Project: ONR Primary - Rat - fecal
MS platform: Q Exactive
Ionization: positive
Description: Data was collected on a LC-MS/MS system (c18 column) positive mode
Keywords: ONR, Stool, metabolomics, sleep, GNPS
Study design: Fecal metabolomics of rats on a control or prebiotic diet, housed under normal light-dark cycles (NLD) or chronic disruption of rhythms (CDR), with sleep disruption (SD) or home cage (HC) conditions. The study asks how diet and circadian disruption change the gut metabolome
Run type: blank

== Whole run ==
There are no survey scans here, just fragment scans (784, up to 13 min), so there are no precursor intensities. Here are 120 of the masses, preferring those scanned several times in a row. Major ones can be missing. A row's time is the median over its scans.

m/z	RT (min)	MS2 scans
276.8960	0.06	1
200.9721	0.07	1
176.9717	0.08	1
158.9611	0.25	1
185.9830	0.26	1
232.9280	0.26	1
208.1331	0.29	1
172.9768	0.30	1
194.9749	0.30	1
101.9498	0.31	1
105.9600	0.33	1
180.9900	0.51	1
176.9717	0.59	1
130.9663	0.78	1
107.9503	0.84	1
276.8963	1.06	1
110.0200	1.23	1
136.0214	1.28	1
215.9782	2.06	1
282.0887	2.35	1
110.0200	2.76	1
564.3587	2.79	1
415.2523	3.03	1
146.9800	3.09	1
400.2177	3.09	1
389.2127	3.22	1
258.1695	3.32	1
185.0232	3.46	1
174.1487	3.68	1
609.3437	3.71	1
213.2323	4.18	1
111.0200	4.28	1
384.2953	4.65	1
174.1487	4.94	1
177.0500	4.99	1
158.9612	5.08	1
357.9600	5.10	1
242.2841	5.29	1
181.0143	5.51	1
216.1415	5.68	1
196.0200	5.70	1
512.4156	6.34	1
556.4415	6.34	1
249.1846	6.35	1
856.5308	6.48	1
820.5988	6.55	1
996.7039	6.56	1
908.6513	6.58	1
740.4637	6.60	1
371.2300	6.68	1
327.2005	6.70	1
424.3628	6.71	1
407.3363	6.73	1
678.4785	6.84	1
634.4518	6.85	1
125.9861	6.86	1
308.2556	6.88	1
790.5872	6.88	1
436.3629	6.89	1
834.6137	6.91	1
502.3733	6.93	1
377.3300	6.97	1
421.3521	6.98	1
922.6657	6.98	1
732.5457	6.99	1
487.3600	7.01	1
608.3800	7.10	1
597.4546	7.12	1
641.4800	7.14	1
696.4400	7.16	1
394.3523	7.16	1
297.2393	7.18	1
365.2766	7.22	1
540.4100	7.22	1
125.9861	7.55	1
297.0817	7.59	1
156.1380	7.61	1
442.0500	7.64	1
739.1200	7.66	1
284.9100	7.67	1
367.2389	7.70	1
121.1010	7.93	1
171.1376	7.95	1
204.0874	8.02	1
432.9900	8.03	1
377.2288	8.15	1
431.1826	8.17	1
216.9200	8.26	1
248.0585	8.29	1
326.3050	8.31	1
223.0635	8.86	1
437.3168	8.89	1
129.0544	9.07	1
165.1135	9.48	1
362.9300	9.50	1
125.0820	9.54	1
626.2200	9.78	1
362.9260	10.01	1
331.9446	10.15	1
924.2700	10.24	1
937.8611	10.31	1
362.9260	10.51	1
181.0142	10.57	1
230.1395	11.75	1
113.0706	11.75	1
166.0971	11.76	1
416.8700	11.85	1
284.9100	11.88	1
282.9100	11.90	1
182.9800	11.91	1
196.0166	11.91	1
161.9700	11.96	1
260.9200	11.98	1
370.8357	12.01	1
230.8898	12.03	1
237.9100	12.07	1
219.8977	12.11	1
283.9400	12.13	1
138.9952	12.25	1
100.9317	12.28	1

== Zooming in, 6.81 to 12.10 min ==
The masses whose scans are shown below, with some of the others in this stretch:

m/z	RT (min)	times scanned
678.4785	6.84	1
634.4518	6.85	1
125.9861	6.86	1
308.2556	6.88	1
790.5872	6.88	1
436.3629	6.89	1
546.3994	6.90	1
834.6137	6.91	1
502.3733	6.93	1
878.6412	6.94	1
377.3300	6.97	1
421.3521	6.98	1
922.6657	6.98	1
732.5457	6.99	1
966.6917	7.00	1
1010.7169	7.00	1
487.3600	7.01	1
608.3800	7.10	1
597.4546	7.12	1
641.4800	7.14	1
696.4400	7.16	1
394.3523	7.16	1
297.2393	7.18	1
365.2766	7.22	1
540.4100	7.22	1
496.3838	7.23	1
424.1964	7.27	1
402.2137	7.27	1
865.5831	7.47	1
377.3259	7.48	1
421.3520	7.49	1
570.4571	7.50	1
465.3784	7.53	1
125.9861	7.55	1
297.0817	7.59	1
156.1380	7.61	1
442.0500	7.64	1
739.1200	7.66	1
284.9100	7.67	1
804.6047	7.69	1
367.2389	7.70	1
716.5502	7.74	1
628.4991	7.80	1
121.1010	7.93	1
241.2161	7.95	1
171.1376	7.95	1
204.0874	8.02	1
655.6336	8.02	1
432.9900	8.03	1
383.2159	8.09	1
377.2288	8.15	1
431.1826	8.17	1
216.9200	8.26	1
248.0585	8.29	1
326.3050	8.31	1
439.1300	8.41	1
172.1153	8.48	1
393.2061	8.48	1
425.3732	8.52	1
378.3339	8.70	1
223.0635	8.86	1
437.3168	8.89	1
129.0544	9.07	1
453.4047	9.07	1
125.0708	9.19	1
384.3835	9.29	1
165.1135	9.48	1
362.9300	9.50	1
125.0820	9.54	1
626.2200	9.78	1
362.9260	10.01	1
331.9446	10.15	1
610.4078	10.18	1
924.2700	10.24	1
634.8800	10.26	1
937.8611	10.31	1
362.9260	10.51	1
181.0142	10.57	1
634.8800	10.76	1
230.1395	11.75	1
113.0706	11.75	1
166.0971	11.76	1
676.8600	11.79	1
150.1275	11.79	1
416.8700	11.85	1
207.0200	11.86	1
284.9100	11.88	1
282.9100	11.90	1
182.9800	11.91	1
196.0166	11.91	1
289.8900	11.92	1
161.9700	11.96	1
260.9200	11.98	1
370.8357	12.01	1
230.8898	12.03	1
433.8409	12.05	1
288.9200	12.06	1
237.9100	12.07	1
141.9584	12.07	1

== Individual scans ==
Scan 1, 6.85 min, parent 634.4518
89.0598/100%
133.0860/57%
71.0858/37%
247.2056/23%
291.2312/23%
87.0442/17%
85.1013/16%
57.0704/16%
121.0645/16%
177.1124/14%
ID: [M+NH4]+, C33H60O10, CCCCCCCCCc1ccc(OCCOCCOCCOCCOCCOCCOCCOCCOCCO)cc1, Nonoxynol-9 [level 2]. Belongs to Benzenoids > Phenol ethers.
Peak formulas, by exact mass:
291.2312 C19H31O2+ from *CCOCCOc1ccc(CCCCCCCCC)cc1
247.2056 C17H27O+ from *CCOc1ccc(CCCCCCCCC)cc1
177.1124 C8H17O4+ from *CCOCCOCCOCCO
133.0860 C6H13O3+ from *CCOCCOCCO
121.0645 C8H9O+
89.0598 C4H9O2+ from *CCOCCO
87.0442 C4H7O2+
85.1013 C6H13+ from *CCCCCC
71.0858 C5H11+ from *CCCCC
57.0704 C4H9+ from *CCCC

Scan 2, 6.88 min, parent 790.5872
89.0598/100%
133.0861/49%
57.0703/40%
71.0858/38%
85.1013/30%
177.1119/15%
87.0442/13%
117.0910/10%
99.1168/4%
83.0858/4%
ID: Likely formula C39H80O14 ([M+NH4]+, ion C39H84NO14+). Confidence 0.89. Likely class: Organooxygen compounds.
Peak formulas, by exact mass:
177.1119 C8H17O4+
133.0861 C6H13O3+
117.0910 C6H13O2+
99.1168 C7H15+
89.0598 C4H9O2+
87.0442 C4H7O2+
85.1013 C6H13+
71.0858 C5H11+
57.0703 C4H9+
Candidates for C39H80O14 [M+NH4]+, with the chance of each:
0.26 CCCCCCCCCCCCCOCCOCCOCCOCCOCCOCCOCCOCCOCCOCCOCCOCCOCCO
0.05 CC(C)CCCCCCCCCCOCCOCCOCCOCCOCCOCCOCCOCCOCCOCCOCCOCCOCCO
0.69 other

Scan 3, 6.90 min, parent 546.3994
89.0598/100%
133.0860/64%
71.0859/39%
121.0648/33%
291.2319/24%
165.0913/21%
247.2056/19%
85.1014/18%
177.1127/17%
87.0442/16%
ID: [M+NH4]+ of C29H52O8; a weak lead is CCCCCCCCCc1ccc(OCCOCCOCCOCCOCCOCCOCCO)cc1 or something close to it. Confidence 0.52. Likely class: Benzene and substituted derivatives.
Peak formulas, by exact mass:
291.2319 C19H31O2+
247.2056 C17H27O+
165.0913 C10H13O2+
121.0648 C8H9O+
87.0442 C4H7O2+
85.1014 C6H13+
71.0859 C5H11+
Candidates for C29H52O8 [M+NH4]+, with the chance of each:
0.22 CCCCCCCCCc1ccc(OCCOCCOCCOCCOCCOCCOCCO)cc1
0.18 CCCCCCC(C)(C)c1ccc(OCCOCCOCCOCCOCCOCCOCCO)cc1
0.60 other

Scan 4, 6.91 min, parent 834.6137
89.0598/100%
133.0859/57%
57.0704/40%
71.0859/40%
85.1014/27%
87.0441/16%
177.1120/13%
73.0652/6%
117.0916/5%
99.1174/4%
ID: Likely formula C41H84O15 ([M+NH4]+, ion C41H88NO15+). Confidence 0.83. Likely class: Organooxygen compounds.
Peak formulas, by exact mass:
177.1120 C8H17O4+
133.0859 C6H13O3+
117.0916 C6H13O2+
89.0598 C4H9O2+
87.0441 C4H7O2+
85.1014 C6H13+
73.0652 C4H9O+
71.0859 C5H11+
57.0704 C4H9+
Candidates for C41H84O15 [M+NH4]+, with the chance of each:
0.28 CCCCCCCCCCCCCOCCOCCOCCOCCOCCOCCOCCOCCOCCOCCOCCOCCOCCOCCO
0.06 CC(C)CCCCCCCCCCOCCOCCOCCOCCOCCOCCOCCOCCOCCOCCOCCOCCOCCOCCO
0.66 other

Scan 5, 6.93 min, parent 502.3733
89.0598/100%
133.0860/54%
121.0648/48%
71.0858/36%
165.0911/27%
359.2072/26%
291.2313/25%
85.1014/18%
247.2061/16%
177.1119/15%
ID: Likely formula C27H48O7 ([M+NH4]+, ion C27H52NO7+). Confidence 0.97. Likely class: Benzene and substituted derivatives.
Peak formulas, by exact mass:
359.2072 C18H31O7+
247.2061 C17H27O+
165.0911 C10H13O2+
121.0648 C8H9O+
85.1014 C6H13+
71.0858 C5H11+
Candidates for C27H48O7 [M+NH4]+, with the chance of each:
0.21 CCCCCCC(C)(C)c1ccc(OCCOCCOCCOCCOCCOCCO)cc1
0.14 CCCCCCCCCc1ccc(OCCOCCOCCOCCOCCOCCO)cc1
0.65 other

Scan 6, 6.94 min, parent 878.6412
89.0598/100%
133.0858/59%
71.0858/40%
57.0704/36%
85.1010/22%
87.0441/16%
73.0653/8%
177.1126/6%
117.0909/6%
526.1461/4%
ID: [M+NH4]+ of C43H88O16; a weak lead is CCCCCCCCCCCCCOCCOCCOCCOCCOCCOCCOCCOCCOCCOCCOCCOCCOCCOCCOCCO or something close to it. Confidence 0.51.
Peak formulas, by exact mass:
177.1126 C8H17O4+
133.0858 C6H13O3+
117.0909 C6H13O2+
89.0598 C4H9O2+
87.0441 C4H7O2+
85.1010 C6H13+
73.0653 C4H9O+
71.0858 C5H11+
57.0704 C4H9+
Candidates for C43H88O16 [M+NH4]+, with the chance of each:
0.28 CCCCCCCCCCCCCOCCOCCOCCOCCOCCOCCOCCOCCOCCOCCOCCOCCOCCOCCOCCO
0.07 CC(C)CCCCCCCCCCOCCOCCOCCOCCOCCOCCOCCOCCOCCOCCOCCOCCOCCOCCOCCO
0.65 other

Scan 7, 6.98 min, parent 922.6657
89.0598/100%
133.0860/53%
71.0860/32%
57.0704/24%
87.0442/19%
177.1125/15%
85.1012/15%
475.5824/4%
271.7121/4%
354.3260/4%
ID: [M+NH4]+ of C45H92O17; a weak lead is CCCCCCCCCCCCCOCCOCCOCCOCCOCCOCCOCCOCCOCCOCCOCCOCCOCCOCCOCCOCCO or something close to it. Confidence 0.51.
Peak formulas, by exact mass:
177.1125 C8H17O4+
133.0860 C6H13O3+
89.0598 C4H9O2+
87.0442 C4H7O2+
85.1012 C6H13+
71.0860 C5H11+
57.0704 C4H9+
Candidates for C45H92O17 [M+NH4]+, with the chance of each:
0.33 CCCCCCCCCCCCCOCCOCCOCCOCCOCCOCCOCCOCCOCCOCCOCCOCCOCCOCCOCCOCCO
0.09 CC(C)CCCCCCCCCCOCCOCCOCCOCCOCCOCCOCCOCCOCCOCCOCCOCCOCCOCCOCCOCCO
0.58 other

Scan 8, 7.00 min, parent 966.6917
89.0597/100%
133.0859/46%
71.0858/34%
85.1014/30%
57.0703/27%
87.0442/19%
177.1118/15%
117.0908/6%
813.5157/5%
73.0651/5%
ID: [M+NH4]+ of C47H96O18; a weak lead is CCCCCCCCCCCCCOCCOCCOCCOCCOCCOCCOCCOCCOCCOCCOCCOCCOCCOCCOCCOCCOCCO or something close to it. Confidence 0.51.
Peak formulas, by exact mass:
177.1118 C8H17O4+
133.0859 C6H13O3+
117.0908 C6H13O2+
89.0597 C4H9O2+
87.0442 C4H7O2+
85.1014 C6H13+
73.0651 C4H9O+
71.0858 C5H11+
57.0703 C4H9+
Candidates for C47H96O18 [M+NH4]+, with the chance of each:
0.28 CCCCCCCCCCCCCOCCOCCOCCOCCOCCOCCOCCOCCOCCOCCOCCOCCOCCOCCOCCOCCOCCO
0.15 CC(C)CCCCCCCCCCOCCOCCOCCOCCOCCOCCOCCOCCOCCOCCOCCOCCOCCOCCOCCOCCOCCO
0.57 other

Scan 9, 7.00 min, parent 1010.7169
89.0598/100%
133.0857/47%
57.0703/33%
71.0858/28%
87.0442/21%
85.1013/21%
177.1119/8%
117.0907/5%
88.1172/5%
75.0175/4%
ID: Likely formula C49H100O19 ([M+NH4]+, ion C49H104NO19+). Confidence 0.83.
Peak formulas, by exact mass:
177.1119 C8H17O4+
133.0857 C6H13O3+
117.0907 C6H13O2+
89.0598 C4H9O2+
87.0442 C4H7O2+
85.1013 C6H13+
71.0858 C5H11+
57.0703 C4H9+
Candidates for C49H100O19 [M+NH4]+, with the chance of each:
0.18 CCCCCCCCCCCCCOCCOCCOCCOCCOCCOCCOCCOCCOCCOCCOCCOCCOCCOCCOCCOCCOCCOCCO
0.05 CC(C)CCCCCCCCCCOCCOCCOCCOCCOCCOCCOCCOCCOCCOCCOCCOCCOCCOCCOCCOCCOCCOCCO
0.77 other

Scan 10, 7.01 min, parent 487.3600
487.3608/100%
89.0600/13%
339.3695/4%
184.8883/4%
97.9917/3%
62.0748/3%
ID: Ion formula C25H52NaO7+; adduct and structure open. This ion alone may not settle the call.

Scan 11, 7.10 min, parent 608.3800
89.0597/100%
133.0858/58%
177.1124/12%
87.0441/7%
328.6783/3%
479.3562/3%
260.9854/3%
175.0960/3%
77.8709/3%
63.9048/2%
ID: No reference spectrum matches. Formula candidates: C33H54NO9+ 0.61.

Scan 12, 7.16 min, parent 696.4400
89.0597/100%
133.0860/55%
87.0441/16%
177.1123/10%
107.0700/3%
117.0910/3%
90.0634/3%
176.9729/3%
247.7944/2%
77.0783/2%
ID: Likely HO-PEG15-OH, OCCOCCOCCOCCOCCOCCOCCOCCOCCOCCOCCOCCOCCOCCOCCO (C30H62O16, [M+NH4]+). Confidence 0.89. Likely class: Organooxygen compounds.
Peak formulas, by exact mass:
177.1123 C8H17O4+ from *CCOCCOCCOCCO
133.0860 C6H13O3+ from *CCOCCOCCO
89.0597 C4H9O2+ from *CCOCCO
87.0441 C4H7O2+
Candidates for C30H62O16 [M+NH4]+, with the chance of each:
0.89 HO-PEG15-OH, OCCOCCOCCOCCOCCOCCOCCOCCOCCOCCOCCOCCOCCOCCOCCO
0.11 other

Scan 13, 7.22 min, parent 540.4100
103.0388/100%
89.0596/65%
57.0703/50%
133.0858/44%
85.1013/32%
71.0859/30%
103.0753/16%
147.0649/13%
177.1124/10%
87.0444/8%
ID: [M+NH4]+ of C27H54O9; a weak lead is CCCCCCCCCCCCCOCCOCCOCCOCCOCCOCCOCC(=O)O or something close to it. Confidence 0.65. Likely class: Carboxylic acids and derivatives.
Peak formulas, by exact mass:
177.1124 C8H17O4+
147.0649 C6H11O4+
133.0858 C6H13O3+
103.0753 C5H11O2+
103.0388 C4H7O3+
89.0596 C4H9O2+
87.0444 C4H7O2+
85.1013 C6H13+
71.0859 C5H11+
57.0703 C4H9+

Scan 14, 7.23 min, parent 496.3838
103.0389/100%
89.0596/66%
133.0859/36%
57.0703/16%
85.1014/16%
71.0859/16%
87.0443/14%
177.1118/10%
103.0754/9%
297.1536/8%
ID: [M+NH4]+ of C25H50O8; a weak lead is CCCCCCCCCCCCCOCCOCCOCCOCCOCCOCC(=O)O or something close to it. Confidence 0.56. Likely class: Carboxylic acids and derivatives.
Peak formulas, by exact mass:
297.1536 C12H25O8+
177.1118 C8H17O4+
133.0859 C6H13O3+
103.0754 C5H11O2+
103.0389 C4H7O3+
89.0596 C4H9O2+
87.0443 C4H7O2+
85.1014 C6H13+
71.0859 C5H11+
57.0703 C4H9+

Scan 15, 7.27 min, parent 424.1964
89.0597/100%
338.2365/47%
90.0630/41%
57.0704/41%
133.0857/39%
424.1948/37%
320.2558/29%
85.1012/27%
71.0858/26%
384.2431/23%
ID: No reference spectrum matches. Formula: undetermined.

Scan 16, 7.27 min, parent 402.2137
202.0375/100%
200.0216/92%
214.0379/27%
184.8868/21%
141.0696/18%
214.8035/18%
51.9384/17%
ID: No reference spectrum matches. Formula: undetermined.

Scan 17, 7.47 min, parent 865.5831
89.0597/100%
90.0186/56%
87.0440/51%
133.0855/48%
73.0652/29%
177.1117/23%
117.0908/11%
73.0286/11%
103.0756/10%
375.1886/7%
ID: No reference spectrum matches. Formula: undetermined.

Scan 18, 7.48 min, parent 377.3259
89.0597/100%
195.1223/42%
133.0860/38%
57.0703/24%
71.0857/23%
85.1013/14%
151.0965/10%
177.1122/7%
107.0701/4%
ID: [M+H]+ of C21H44O5; a weak lead is 2-[2-[2-(2-tridecoxyethoxy)ethoxy]ethoxy]ethanol, CCCCCCCCCCCCCOCCOCCOCCOCCO or something close to it. Confidence 0.52. Likely class: Organooxygen compounds.
Peak formulas, by exact mass:
195.1223 C8H19O5+
151.0965 C6H15O4+
85.1013 C6H13+
71.0857 C5H11+
57.0703 C4H9+
Candidates for C21H44O5 [M+H]+, with the chance of each:
0.44 2-[2-[2-(2-tridecoxyethoxy)ethoxy]ethoxy]ethanol, CCCCCCCCCCCCCOCCOCCOCCOCCO
0.56 other

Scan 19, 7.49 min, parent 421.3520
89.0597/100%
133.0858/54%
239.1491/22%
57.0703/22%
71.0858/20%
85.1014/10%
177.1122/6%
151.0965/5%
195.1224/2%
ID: Likely formula C23H48O6 ([M+H]+, ion C23H49O6+). Confidence 0.99. Likely class: Organooxygen compounds.
Peak formulas, by exact mass:
239.1491 C10H23O6+
151.0965 C6H15O4+
85.1014 C6H13+
71.0858 C5H11+
57.0703 C4H9+

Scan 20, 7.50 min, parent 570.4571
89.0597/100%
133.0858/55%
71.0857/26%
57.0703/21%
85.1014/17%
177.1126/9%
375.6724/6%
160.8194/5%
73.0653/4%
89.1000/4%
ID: [M+NH4]+ of C29H60O9; a weak lead is CCCCCCCCCCCCCOCCOCCOCCOCCOCCOCCOCCOCCO or something close to it. Confidence 0.55. Likely class: Organooxygen compounds.
Peak formulas, by exact mass:
177.1126 C8H17O4+
133.0858 C6H13O3+
89.0597 C4H9O2+
85.1014 C6H13+
73.0653 C4H9O+
71.0857 C5H11+
57.0703 C4H9+

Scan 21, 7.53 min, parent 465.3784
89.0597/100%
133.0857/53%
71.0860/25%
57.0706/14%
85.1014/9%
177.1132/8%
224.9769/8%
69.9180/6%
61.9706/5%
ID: Ion formula C25H53O7+; adduct and structure open. Confidence 1.00. Likely class: Organooxygen compounds.
Peak formulas, by exact mass:
85.1014 C6H13+
71.0860 C5H11+
57.0706 C4H9+

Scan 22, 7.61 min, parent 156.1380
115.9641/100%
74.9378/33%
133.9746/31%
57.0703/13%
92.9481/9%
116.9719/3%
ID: Ion formula probably C9H18NO+. Some main peaks are unassigned, so the spectrum may be mixed.

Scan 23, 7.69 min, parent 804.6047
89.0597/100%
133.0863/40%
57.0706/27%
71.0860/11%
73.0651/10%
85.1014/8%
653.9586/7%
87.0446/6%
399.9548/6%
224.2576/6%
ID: Likely formula C40H82O14 ([M+NH4]+, ion C40H86NO14+). Confidence 0.93. Likely class: Organooxygen compounds.
Peak formulas, by exact mass:
133.0863 C6H13O3+
89.0597 C4H9O2+
87.0446 C4H7O2+
85.1014 C6H13+
73.0651 C4H9O+
71.0860 C5H11+
57.0706 C4H9+
Candidates for C40H82O14 [M+NH4]+, with the chance of each:
0.51 CCCCCCCCCCCCCCOCCOCCOCCOCCOCCOCCOCCOCCOCCOCCOCCOCCOCCO
0.49 other

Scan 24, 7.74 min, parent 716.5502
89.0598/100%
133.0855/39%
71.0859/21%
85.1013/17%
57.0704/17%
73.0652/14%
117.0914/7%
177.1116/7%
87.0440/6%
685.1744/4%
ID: [M+NH4]+ of C36H74O12; a weak lead is CCCCCCCCCCCCCCOCCOCCOCCOCCOCCOCCOCCOCCOCCOCCOCCO or something close to it. Confidence 0.56. Likely class: Organooxygen compounds.
Peak formulas, by exact mass:
177.1116 C8H17O4+
133.0855 C6H13O3+
117.0914 C6H13O2+
89.0598 C4H9O2+
87.0440 C4H7O2+
85.1013 C6H13+
73.0652 C4H9O+
71.0859 C5H11+
57.0704 C4H9+

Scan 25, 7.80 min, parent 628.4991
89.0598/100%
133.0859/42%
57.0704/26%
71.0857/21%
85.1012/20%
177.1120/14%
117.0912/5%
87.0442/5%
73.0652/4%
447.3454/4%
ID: Likely formula C32H66O10 ([M+NH4]+, ion C32H70NO10+). Confidence 0.96. Likely class: Organooxygen compounds.
Peak formulas, by exact mass:
177.1120 C8H17O4+
133.0859 C6H13O3+
117.0912 C6H13O2+
89.0598 C4H9O2+
87.0442 C4H7O2+
85.1012 C6H13+
73.0652 C4H9O+
71.0857 C5H11+
57.0704 C4H9+
Candidates for C32H66O10 [M+NH4]+, with the chance of each:
0.50 CCCCCCCCCCCCCCOCCOCCOCCOCCOCCOCCOCCOCCOCCO
0.50 other

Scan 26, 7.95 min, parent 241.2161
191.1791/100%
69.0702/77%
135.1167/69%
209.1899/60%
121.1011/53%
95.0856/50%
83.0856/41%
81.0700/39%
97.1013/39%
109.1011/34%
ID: Likely formula C15H28O2 ([M+H]+, ion C15H29O2+). Confidence 0.77. Likely class: Fatty Acyls.
Peak formulas, by exact mass:
209.1899 C14H25O+
191.1791 C14H23+
121.1011 C9H13+
109.1011 C8H13+
97.1013 C7H13+
95.0856 C7H11+
83.0856 C6H11+
81.0700 C6H9+
69.0702 C5H9+

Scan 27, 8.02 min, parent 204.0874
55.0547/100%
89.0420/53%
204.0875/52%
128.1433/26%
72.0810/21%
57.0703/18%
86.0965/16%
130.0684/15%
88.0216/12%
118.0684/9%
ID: Ion formula C9H18NS2+; adduct and structure open. Confidence 0.94.
Peak formulas, by exact mass:
204.0875 C9H18NS2+ (precursor)
130.0684 C6H12NS+
128.1433 C8H18N+
118.0684 C5H12NS+
89.0420 C4H9S+
88.0216 C3H6NS+
86.0965 C5H12N+
72.0810 C4H10N+
57.0703 C4H9+
55.0547 C4H7+

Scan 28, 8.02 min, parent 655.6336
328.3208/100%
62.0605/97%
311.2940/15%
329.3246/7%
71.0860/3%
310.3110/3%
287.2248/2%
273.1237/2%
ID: Ion formula C40H83N2O4+; adduct and structure open. Confidence 0.99. Likely class: Organonitrogen compounds.
Peak formulas, by exact mass:
328.3208 C20H42NO2+
311.2940 C20H39O2+
62.0605 C2H8NO+

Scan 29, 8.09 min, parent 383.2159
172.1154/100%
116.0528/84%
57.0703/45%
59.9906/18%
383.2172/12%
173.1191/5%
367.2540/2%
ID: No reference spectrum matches. Formula candidates: C23H31N2OS+ 0.26.

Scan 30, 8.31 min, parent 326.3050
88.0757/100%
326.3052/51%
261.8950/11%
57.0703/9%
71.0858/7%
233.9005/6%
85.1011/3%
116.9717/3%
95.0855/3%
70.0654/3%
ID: Ion formula C20H40NO2+; adduct and structure open. Confidence 1.00.
Peak formulas, by exact mass:
326.3052 C20H40NO2+ (precursor)
88.0757 C4H10NO+
71.0858 C5H11+
57.0703 C4H9+

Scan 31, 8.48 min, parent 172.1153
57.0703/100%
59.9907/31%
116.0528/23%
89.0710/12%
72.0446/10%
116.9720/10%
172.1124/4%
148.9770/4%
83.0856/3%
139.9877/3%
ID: Likely formula C9H17NS ([M+H]+, ion C9H18NS+). Confidence 0.96.
Peak formulas, by exact mass:
116.0528 C5H10NS+
59.9907 CH2NS+
57.0703 C4H9+
Candidates for C9H17NS [M+H]+, with the chance of each:
0.12 1-isothiocyanato-2,4,4-trimethylpentane, CC(CN=C=S)CC(C)(C)C
0.11 1-isothiocyanatooctane, CCCCCCCCN=C=S
0.09 CC(C)CCCCCN=C=S (in silico)
0.03 1-isothiocyanato-2-methylheptane, CCCCCC(C)CN=C=S
0.65 other

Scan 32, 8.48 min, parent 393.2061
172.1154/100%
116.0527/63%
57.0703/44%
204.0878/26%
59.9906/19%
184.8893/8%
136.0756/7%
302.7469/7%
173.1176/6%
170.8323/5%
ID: Likely formula C18H36N2OS3 ([M+H]+, ion C18H37N2OS3+). Confidence 0.88.
Peak formulas, by exact mass:
204.0878 C9H18NS2+
172.1154 C9H18NS+
136.0756 C8H10NO+
116.0527 C5H10NS+
59.9906 CH2NS+
57.0703 C4H9+
Candidates for C18H36N2OS3 [M+H]+, with the chance of each:
0.16 CCCCN(CCCC)C(=O)SSC(=S)N(CCCC)CCCC (in silico)
0.03 CCCCN(CCCC)C(=S)S(=O)C(=S)N(CCCC)CCCC (in silico)
0.81 other

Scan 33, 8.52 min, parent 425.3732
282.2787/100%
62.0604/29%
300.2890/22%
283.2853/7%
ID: Likely formula C25H48N2O3 ([M+H]+, ion C25H49N2O3+). Confidence 0.75.
Peak formulas, by exact mass:
300.2890 C18H38NO2+
282.2787 C18H36NO+
62.0604 C2H8NO+

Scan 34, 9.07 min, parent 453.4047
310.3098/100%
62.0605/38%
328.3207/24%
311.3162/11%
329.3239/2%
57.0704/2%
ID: Formula C27H52N2O3 ([M+H]+), rings plus double bonds: 3. No structure assigned.
Peak formulas, by exact mass:
328.3207 C20H42NO2+
310.3098 C20H40NO+
62.0605 C2H8NO+

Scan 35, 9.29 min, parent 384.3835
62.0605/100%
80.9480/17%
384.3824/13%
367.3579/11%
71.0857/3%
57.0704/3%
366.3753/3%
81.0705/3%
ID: Level 3: NAE 22:0 | C24H49NO2 | [M+H]+.
Peak formulas, by exact mass:
384.3824 C24H50NO2+ (precursor)
367.3579 C24H47O2+
62.0605 C2H8NO+

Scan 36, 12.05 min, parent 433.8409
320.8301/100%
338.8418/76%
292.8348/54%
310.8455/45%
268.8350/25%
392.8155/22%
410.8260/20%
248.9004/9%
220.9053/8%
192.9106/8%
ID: Likely inorganic or metal-containing ion. Confidence 0.80.

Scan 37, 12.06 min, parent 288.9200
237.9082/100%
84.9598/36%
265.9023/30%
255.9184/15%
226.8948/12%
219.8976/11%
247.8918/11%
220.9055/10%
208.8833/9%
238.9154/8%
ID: Likely inorganic or metal-containing ion. Confidence 0.80.

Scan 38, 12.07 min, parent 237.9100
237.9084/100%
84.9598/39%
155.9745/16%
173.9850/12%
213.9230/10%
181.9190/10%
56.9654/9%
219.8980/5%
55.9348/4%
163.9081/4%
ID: Likely inorganic or metal-containing ion. Confidence 0.80.

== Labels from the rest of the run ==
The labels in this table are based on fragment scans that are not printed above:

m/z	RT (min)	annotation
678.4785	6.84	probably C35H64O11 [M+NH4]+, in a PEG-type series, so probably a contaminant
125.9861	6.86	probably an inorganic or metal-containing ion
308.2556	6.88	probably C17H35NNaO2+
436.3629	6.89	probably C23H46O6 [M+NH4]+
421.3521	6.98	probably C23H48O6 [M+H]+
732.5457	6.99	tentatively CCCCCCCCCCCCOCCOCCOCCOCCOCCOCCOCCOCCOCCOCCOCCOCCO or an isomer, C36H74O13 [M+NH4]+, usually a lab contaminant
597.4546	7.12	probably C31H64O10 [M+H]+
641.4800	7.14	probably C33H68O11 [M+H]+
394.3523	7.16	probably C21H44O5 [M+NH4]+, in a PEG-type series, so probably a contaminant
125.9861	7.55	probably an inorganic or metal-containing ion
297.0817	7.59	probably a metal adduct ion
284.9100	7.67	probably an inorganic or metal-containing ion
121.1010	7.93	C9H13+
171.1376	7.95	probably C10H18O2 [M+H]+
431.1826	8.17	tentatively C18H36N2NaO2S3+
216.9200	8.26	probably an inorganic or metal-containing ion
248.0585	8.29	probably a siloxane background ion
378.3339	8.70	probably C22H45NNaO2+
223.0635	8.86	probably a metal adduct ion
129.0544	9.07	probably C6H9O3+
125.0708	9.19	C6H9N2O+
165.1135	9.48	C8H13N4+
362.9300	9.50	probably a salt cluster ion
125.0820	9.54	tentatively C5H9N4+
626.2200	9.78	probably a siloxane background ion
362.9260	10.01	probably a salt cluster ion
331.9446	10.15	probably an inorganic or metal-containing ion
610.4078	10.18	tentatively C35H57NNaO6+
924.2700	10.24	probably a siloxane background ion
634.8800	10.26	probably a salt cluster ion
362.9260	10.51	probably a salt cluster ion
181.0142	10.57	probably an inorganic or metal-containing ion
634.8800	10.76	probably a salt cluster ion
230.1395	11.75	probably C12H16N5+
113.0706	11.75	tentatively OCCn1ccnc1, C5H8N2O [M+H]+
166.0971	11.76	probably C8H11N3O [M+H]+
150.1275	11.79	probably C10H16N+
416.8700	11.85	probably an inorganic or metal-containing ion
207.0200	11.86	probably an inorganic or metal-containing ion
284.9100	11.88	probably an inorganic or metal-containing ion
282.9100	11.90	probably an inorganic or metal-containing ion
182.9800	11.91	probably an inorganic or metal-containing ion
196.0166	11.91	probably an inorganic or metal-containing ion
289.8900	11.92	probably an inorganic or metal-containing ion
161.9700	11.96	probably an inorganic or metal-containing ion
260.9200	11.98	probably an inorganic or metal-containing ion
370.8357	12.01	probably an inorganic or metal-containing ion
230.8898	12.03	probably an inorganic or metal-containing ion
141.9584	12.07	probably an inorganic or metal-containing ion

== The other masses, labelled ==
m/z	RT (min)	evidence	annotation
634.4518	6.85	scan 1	putatively Nonoxynol-9, C33H60O10 [M+NH4]+, usually a lab contaminant
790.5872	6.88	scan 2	probably C39H80O14 [M+NH4]+, in a PEG-type series, so probably a contaminant
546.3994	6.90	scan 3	tentatively CCCCCCCCCc1ccc(OCCOCCOCCOCCOCCOCCOCCO)cc1 or an isomer, C29H52O8 [M+NH4]+, usually a lab contaminant
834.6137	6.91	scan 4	probably C41H84O15 [M+NH4]+, in a PEG-type series, so probably a contaminant
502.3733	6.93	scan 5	probably C27H48O7 [M+NH4]+, in a PEG-type series, so probably a contaminant
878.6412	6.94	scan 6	tentatively CCCCCCCCCCCCCOCCOCCOCCOCCOCCOCCOCCOCCOCCOCCOCCOCCOCCOCCOCCO or an isomer, C43H88O16 [M+NH4]+, usually a lab contaminant
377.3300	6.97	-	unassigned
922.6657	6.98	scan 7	tentatively CCCCCCCCCCCCCOCCOCCOCCOCCOCCOCCOCCOCCOCCOCCOCCOCCOCCOCCOCCOCCO or an isomer, C45H92O17 [M+NH4]+, usually a lab contaminant
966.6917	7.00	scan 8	tentatively CCCCCCCCCCCCCOCCOCCOCCOCCOCCOCCOCCOCCOCCOCCOCCOCCOCCOCCOCCOCCOCCO or an isomer, C47H96O18 [M+NH4]+, usually a lab contaminant
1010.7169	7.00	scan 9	probably C49H100O19 [M+NH4]+, in a PEG-type series, so probably a contaminant
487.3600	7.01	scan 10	probably C25H52NaO7+
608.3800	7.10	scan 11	unassigned
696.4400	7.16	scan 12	likely HO-PEG15-OH, C30H62O16 [M+NH4]+, usually a lab contaminant
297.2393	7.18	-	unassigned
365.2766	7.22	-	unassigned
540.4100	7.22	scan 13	tentatively CCCCCCCCCCCCCOCCOCCOCCOCCOCCOCCOCC(=O)O or an isomer, C27H54O9 [M+NH4]+, usually a lab contaminant
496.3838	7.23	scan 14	tentatively CCCCCCCCCCCCCOCCOCCOCCOCCOCCOCC(=O)O or an isomer, C25H50O8 [M+NH4]+, usually a lab contaminant
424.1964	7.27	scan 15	unassigned
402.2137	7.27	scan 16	unassigned
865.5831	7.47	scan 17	unassigned
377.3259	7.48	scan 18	tentatively 2-[2-[2-(2-tridecoxyethoxy)ethoxy]ethoxy]ethanol or an isomer, C21H44O5 [M+H]+, usually a lab contaminant
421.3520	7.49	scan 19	probably C23H48O6 [M+H]+, in a PEG-type series, so probably a contaminant
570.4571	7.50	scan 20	tentatively CCCCCCCCCCCCCOCCOCCOCCOCCOCCOCCOCCOCCO or an isomer, C29H60O9 [M+NH4]+, usually a lab contaminant
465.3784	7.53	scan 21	C25H53O7+, in a PEG-type series, so probably a contaminant
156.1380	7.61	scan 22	tentatively C9H18NO+ (the spectrum may be mixed)
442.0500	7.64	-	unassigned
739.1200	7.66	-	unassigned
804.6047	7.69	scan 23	probably C40H82O14 [M+NH4]+
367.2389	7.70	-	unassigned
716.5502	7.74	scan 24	tentatively CCCCCCCCCCCCCCOCCOCCOCCOCCOCCOCCOCCOCCOCCOCCOCCO or an isomer, C36H74O12 [M+NH4]+, usually a lab contaminant
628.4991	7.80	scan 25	probably C32H66O10 [M+NH4]+
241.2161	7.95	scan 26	probably C15H28O2 [M+H]+
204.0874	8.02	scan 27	C9H18NS2+
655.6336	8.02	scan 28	C40H83N2O4+
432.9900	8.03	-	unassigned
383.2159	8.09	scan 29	unassigned
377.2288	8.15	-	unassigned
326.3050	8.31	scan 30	C20H40NO2+
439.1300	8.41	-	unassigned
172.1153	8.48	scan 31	probably C9H17NS [M+H]+
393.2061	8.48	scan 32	probably C18H36N2OS3 [M+H]+
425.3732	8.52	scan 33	probably C25H48N2O3 [M+H]+
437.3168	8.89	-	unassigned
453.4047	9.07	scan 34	probably C27H52N2O3 [M+H]+
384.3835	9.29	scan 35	NAE 22:0, C24H49NO2 [M+H]+
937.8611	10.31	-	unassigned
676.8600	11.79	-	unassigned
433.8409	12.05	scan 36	probably an inorganic or metal-containing ion
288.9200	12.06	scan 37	probably an inorganic or metal-containing ion
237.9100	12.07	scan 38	probably an inorganic or metal-containing ion